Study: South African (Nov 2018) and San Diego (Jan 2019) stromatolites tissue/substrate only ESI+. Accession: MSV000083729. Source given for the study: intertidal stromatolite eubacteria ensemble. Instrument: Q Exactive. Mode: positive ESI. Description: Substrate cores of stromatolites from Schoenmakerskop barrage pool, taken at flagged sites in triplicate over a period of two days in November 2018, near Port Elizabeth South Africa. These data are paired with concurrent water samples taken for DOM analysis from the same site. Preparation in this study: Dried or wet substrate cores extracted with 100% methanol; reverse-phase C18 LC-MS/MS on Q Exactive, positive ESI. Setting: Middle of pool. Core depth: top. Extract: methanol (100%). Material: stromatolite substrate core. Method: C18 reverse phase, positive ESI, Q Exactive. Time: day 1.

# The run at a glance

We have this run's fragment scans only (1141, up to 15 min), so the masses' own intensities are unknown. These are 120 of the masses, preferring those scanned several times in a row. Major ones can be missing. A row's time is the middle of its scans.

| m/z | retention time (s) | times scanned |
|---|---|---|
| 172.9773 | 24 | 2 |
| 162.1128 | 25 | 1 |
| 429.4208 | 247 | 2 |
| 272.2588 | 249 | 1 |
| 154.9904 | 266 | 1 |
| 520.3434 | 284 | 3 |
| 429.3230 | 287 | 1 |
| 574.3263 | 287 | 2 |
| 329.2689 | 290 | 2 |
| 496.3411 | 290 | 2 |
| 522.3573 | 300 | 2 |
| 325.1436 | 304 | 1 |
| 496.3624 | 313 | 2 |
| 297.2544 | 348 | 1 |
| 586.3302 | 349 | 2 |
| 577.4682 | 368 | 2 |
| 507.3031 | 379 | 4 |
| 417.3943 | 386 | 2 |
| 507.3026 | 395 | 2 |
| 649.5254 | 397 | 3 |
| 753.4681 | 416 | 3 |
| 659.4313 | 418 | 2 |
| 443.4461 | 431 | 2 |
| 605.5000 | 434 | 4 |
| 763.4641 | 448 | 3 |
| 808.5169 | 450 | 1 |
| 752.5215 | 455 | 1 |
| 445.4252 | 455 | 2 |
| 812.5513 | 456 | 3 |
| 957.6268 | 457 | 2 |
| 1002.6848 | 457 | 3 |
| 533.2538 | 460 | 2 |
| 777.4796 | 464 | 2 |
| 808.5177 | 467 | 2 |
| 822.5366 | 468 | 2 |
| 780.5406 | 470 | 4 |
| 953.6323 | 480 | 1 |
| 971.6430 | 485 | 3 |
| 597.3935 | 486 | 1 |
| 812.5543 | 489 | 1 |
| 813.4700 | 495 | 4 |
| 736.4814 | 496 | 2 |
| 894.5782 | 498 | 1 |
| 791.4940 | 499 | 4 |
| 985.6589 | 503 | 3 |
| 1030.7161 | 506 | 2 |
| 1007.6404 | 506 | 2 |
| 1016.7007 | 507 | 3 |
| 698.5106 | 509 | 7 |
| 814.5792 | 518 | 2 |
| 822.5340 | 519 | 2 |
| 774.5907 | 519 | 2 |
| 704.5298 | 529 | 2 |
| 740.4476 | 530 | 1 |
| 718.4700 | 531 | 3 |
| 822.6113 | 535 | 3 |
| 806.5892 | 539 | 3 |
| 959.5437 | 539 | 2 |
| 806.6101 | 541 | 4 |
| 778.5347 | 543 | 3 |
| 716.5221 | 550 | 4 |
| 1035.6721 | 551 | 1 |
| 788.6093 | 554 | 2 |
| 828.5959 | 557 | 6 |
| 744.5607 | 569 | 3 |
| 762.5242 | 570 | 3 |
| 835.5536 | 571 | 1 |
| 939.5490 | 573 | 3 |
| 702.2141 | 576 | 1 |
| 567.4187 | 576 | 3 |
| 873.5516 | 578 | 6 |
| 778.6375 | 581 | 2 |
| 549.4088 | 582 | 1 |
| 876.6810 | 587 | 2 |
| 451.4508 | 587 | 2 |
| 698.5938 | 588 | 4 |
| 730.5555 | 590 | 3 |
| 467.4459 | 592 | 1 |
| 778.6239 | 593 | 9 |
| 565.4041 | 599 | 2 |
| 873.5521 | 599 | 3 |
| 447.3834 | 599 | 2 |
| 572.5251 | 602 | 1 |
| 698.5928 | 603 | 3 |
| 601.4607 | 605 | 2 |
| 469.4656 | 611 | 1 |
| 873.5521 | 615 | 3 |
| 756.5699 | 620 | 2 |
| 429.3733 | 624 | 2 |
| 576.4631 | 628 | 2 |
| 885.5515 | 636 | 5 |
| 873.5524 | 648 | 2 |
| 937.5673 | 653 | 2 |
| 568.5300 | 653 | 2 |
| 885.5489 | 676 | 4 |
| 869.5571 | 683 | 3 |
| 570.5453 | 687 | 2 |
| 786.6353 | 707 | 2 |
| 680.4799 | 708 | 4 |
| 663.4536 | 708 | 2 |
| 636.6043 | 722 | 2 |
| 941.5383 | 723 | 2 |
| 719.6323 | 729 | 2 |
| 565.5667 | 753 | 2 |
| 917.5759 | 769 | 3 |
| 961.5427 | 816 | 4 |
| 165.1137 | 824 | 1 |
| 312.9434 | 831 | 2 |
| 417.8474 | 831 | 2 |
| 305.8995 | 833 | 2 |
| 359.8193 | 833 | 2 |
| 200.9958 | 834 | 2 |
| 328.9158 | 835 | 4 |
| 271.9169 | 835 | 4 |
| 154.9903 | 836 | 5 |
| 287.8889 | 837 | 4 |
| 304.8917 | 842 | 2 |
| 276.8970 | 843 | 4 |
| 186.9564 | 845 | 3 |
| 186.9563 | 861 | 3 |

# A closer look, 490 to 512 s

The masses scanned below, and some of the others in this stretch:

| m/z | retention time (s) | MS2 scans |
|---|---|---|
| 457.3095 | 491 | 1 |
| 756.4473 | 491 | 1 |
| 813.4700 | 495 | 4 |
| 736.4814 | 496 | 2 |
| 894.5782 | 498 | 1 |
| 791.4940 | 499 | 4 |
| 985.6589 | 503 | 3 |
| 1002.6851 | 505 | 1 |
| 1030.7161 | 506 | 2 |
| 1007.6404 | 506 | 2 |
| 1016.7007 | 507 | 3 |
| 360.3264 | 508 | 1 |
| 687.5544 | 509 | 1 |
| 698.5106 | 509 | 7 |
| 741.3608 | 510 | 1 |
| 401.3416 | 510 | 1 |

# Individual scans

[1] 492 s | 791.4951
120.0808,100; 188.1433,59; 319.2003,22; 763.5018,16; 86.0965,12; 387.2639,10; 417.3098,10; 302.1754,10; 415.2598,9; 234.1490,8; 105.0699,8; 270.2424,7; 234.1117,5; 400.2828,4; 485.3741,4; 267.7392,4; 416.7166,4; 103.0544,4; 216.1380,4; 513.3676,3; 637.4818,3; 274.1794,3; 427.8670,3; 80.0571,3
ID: Best ion formula, uncertain: C45H67N4O8+. Confidence 0.61.
Assigned peaks: 86.0965 = C5H12N+; 105.0699 = C8H9+; 120.0808 = C8H10N+; 188.1433 = C13H18N+; 234.1490 = C14H20NO2+; 270.2424 = C16H32NO2+; 302.1754 = C18H24NO3+; 387.2639 = C23H35N2O3+; 415.2598 = C24H35N2O4+; 485.3741 = C30H49N2O3+; 763.5018 = C44H67N4O7+ (loss of CO)

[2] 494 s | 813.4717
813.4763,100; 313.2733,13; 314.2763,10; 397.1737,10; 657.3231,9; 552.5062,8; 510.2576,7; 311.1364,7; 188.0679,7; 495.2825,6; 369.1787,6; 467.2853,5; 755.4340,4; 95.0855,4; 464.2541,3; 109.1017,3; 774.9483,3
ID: Low-mass fragments fit 109.1017 C8H13+, 95.0855 C7H11+.

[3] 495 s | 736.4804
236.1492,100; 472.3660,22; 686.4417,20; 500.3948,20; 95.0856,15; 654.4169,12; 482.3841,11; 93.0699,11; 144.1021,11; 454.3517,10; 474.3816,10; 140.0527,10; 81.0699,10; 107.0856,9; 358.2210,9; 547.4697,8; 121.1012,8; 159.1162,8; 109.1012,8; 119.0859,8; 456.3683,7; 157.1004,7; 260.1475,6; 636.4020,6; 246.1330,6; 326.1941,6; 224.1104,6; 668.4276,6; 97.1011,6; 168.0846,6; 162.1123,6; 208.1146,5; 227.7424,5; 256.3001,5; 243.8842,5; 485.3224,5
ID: Low-mass fragments fit 162.1123 C7H16NO3+, 144.1021 C7H14NO2+, 121.1012 C9H13+, 119.0859 C9H11+, 109.1012 C8H13+, 107.0856 C8H11+, 97.1011 C7H13+, 95.0856 C7H11+, 93.0699 C7H9+, 81.0699 C6H9+.

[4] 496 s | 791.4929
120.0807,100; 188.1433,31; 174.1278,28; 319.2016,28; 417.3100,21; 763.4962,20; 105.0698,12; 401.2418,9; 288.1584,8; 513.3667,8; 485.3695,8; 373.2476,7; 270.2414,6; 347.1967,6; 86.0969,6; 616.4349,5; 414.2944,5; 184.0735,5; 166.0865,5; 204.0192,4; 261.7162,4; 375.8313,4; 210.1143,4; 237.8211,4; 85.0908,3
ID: Losses from the precursor: CO to 763.4962. Low-mass fragments fit 174.1278 C12H16N+, 120.0807 C8H10N+, 105.0698 C8H9+, 86.0969 C5H12N+. Possible markers: 120.0807 (phenylalanine immonium).

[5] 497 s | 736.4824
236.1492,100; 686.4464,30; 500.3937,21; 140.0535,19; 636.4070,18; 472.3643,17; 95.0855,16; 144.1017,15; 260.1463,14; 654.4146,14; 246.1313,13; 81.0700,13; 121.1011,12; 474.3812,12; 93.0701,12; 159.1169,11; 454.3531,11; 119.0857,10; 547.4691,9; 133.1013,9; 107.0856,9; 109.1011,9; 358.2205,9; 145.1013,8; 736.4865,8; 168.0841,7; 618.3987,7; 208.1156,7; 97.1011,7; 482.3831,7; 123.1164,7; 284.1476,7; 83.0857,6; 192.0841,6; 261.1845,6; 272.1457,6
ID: Low-mass fragments fit 159.1169 C12H15+, 145.1013 C11H13+, 144.1017 C7H14NO2+, 133.1013 C10H13+, 123.1164 C9H15+, 121.1011 C9H13+, 119.0857 C9H11+, 109.1011 C8H13+, 107.0856 C8H11+, 97.1011 C7H13+, 95.0855 C7H11+, 93.0701 C7H9+, 83.0857 C6H11+, 81.0700 C6H9+. Formula candidates: C41H70NO8S+ 0.10.

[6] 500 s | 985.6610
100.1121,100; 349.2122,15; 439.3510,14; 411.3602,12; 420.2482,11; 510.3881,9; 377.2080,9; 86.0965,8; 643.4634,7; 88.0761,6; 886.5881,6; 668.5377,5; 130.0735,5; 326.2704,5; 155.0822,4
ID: [M+H]+ of C53H88N6O11; a weak lead is CCCCCCCCCCC1OC(=O)C(CC(C)C)N(C)C(=O)C(C(C)C)NC(=O)C(Cc2ccccc2)NC(=O)C(C(C)CC)OC(=O)C(C(C)OC)NC(=O)C(C)NC(=O)C(CC(C)C)NC1=O or something close to it. Confidence 0.51.
Ranked candidates for C53H88N6O11 [M+H]+: CCCCCCCCCCC1OC(=O)C(CC(C)C)N(C)C(=O)C(C(C)C)NC(=O)C(Cc2ccccc2)NC(=O)C(C(C)CC)OC(=O)C(C(C)OC)NC(=O)C(C)NC(=O)C(CC(C)C)NC1=O 19%; other 81%
Assigned peaks: 86.0965 = C5H12N+; 88.0761 = C4H10NO+; 100.1121 = C6H14N+; 155.0822 = C7H11N2O2+; 349.2122 = C19H29N2O4+; 411.3602 = C27H45N3+•; 439.3510 = C23H45N5O3+•; 643.4634 = C33H63N4O8+; 668.5377 = C41H70N3O4+; 886.5881 = C48H80N5O10+ (loss of C5H9NO)

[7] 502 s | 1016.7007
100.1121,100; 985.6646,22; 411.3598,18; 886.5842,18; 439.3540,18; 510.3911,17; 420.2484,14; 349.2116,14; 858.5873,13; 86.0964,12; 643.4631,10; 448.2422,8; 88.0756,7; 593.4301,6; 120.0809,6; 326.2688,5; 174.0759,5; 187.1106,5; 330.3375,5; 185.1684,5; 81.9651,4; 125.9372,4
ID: Low-mass fragments fit 120.0809 C8H10N+, 100.1121 C6H14N+, 88.0756 C4H10NO+, 86.0964 C5H12N+.

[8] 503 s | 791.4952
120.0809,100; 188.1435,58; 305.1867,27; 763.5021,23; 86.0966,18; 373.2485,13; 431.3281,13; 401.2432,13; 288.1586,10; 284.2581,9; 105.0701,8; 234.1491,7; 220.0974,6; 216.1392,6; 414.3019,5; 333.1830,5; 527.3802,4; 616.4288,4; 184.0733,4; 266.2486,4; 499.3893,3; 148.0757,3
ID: Best ion formula, uncertain: C45H67N4O8+. Confidence 0.58.
Assigned peaks: 86.0966 = C5H12N+; 105.0701 = C8H9+; 120.0809 = C8H10N+; 188.1435 = C13H18N+; 216.1392 = C14H18NO+; 220.0974 = C12H14NO3+; 234.1491 = C14H20NO2+; 284.2581 = C17H34NO2+; 305.1867 = C17H25N2O3+; 373.2485 = C22H33N2O3+; 401.2432 = C23H33N2O4+; 414.3019 = C26H40NO3+; 431.3281 = C26H43N2O3+; 527.3802 = C27H51N4O6+; 763.5021 = C44H67N4O7+ (loss of CO)

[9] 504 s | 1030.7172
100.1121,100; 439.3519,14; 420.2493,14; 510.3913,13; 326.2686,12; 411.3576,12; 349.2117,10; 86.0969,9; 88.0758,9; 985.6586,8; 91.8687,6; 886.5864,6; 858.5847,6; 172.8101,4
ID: Low-mass fragments fit 100.1121 C6H14N+, 88.0758 C4H10NO+, 86.0969 C5H12N+.

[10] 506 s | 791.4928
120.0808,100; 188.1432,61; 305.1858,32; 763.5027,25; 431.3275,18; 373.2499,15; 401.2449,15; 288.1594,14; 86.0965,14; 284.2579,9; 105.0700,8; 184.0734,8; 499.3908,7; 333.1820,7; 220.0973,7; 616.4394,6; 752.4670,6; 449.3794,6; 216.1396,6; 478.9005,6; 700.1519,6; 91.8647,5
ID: Best ion formula, uncertain: C45H67N4O8+. Confidence 0.58.
Assigned peaks: 86.0965 = C5H12N+; 105.0700 = C8H9+; 120.0808 = C8H10N+; 188.1432 = C13H18N+; 220.0973 = C12H14NO3+; 284.2579 = C17H34NO2+; 288.1594 = C17H22NO3+; 305.1858 = C17H25N2O3+; 333.1820 = C18H25N2O4+; 373.2499 = C22H33N2O3+; 401.2449 = C23H33N2O4+; 431.3275 = C26H43N2O3+; 449.3794 = C32H49O+; 499.3908 = C31H51N2O3+; 763.5027 = C44H67N4O7+ (loss of CO)

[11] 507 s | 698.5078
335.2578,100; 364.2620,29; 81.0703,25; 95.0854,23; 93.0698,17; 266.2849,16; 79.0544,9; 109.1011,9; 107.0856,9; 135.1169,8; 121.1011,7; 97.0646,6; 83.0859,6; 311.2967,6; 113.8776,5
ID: Low-mass fragments fit 135.1169 C10H15+, 121.1011 C9H13+, 109.1011 C8H13+, 107.0856 C8H11+, 97.0646 C6H9O+, 95.0854 C7H11+, 93.0698 C7H9+, 83.0859 C6H11+, 81.0703 C6H9+, 79.0544 C6H7+.

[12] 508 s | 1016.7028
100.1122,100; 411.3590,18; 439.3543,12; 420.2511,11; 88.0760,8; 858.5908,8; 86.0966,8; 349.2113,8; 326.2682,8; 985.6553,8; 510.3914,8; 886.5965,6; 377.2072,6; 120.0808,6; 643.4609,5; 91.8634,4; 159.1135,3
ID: Low-mass fragments fit 120.0808 C8H10N+, 100.1122 C6H14N+, 88.0760 C4H10NO+, 86.0966 C5H12N+.

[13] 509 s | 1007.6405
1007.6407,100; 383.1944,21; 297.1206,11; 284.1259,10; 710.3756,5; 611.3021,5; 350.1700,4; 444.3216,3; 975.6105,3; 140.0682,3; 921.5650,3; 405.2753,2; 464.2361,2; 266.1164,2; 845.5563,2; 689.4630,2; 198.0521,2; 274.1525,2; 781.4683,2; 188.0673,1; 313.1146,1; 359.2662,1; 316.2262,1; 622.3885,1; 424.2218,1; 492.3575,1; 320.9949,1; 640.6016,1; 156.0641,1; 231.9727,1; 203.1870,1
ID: Comes out with scan 6, and the two masses fit one molecule, C53H88N6O11, as [M+H]+ there and [M+Na]+ here. That would make the ion C53H88N6NaO11+.
Assigned peaks: 140.0682 = C5H11NNaO2+; 198.0521 = C10H9NNaO2+; 203.1870 = C9H23N4O+; 266.1164 = C15H14N4O+•; 274.1525 = C13H21N3NaO2+; 284.1259 = C15H19NNaO3+; 313.1146 = C12H17N4O6+; 320.9949 = C7H5N4O11+; 424.2218 = C22H31N3NaO4+; 444.3216 = C26H42N3O3+; 921.5650 = C48H78N6NaO10+ (loss of C5H10O); 1007.6407 = precursor

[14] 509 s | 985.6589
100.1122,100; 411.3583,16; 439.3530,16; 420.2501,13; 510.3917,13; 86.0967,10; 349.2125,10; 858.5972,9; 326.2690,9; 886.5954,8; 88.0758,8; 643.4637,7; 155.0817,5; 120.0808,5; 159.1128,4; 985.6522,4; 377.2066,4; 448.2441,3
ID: [M+H]+ of C53H88N6O11; a weak lead is CCCCCCCCCCC1OC(=O)C(CC(C)C)N(C)C(=O)C(C(C)C)NC(=O)C(Cc2ccccc2)NC(=O)C(C(C)CC)OC(=O)C(C(C)OC)NC(=O)C(C)NC(=O)C(CC(C)C)NC1=O or something close to it. Confidence 0.51. Likely class: Peptidomimetics.
Ranked candidates for C53H88N6O11 [M+H]+: CCCCCCCCCCC1OC(=O)C(CC(C)C)N(C)C(=O)C(C(C)C)NC(=O)C(Cc2ccccc2)NC(=O)C(C(C)CC)OC(=O)C(C(C)OC)NC(=O)C(C)NC(=O)C(CC(C)C)NC1=O 18%; other 82%
Assigned peaks: 86.0967 = C5H12N+; 88.0758 = C4H10NO+; 100.1122 = C6H14N+; 120.0808 = C8H10N+; 155.0817 = C7H11N2O2+; 326.2690 = C19H36NO3+; 411.3583 = C24H47N2O3+; 420.2501 = C22H34N3O5+; 439.3530 = C25H47N2O4+; 643.4637 = C33H63N4O8+; 985.6522 = precursor

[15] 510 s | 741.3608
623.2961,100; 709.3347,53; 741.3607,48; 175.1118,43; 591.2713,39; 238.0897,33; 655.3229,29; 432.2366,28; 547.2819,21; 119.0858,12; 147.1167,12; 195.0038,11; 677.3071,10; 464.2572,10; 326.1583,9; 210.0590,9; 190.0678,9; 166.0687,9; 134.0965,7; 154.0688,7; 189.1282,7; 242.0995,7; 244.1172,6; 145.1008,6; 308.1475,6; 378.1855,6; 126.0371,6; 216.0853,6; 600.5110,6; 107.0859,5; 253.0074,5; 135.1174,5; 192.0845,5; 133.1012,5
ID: Losses from the precursor: CH4O to 709.3347. Low-mass fragments fit 147.1167 C11H15+, 145.1008 C11H13+, 135.1174 C10H15+, 134.0965 C9H12N+, 119.0858 C9H11+, 107.0859 C8H11+. Formula candidates: C34H58N2NaO12S+ 0.22.

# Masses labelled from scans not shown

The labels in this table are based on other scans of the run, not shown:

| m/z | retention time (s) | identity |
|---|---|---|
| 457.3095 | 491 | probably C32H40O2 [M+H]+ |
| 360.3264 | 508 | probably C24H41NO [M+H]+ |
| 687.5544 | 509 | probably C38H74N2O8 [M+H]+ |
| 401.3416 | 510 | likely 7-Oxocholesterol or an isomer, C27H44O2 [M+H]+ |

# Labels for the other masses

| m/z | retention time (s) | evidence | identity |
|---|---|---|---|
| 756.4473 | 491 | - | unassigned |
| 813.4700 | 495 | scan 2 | unassigned |
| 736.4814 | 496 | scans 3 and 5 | unassigned |
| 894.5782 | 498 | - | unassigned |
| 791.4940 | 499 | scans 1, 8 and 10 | tentatively C45H67N4O8+ |
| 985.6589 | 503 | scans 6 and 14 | tentatively CCCCCCCCCCC1OC(=O)C(CC(C)C)N(C)C(=O)C(C(C)C)NC(=O)C(Cc2ccccc2)NC(=O)C(C(C)CC)OC(=O)C(C(C)OC)NC(=O)C(C)NC(=O)C(CC(C)C)NC1=O or an isomer, C53H88N6O11 [M+H]+ |
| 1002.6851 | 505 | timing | probably [M+NH4]+ of the molecule that gives 985.6589 (C53H88N6O11) |
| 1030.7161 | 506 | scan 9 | unassigned |
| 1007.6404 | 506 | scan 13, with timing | probably [M+Na]+ of the molecule that gives 985.6589 (C53H88N6O11) |
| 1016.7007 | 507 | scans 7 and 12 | unassigned |
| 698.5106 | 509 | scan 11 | unassigned |
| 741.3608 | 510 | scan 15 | unassigned |

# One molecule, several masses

- At 503 s, 3 masses probably come from one molecule, tentatively CCCCCCCCCCC1OC(=O)C(CC(C)C)N(C)C(=O)C(C(C)C)NC(=O)C(Cc2ccccc2)NC(=O)C(C(C)CC)OC(=O)C(C(C)OC)NC(=O)C(C)NC(=O)C(CC(C)C)NC1=O or an isomer (C53H88N6O11): 985.6589 [M+H]+, 1007.6404 [M+Na]+ and 1002.6851 [M+NH4]+.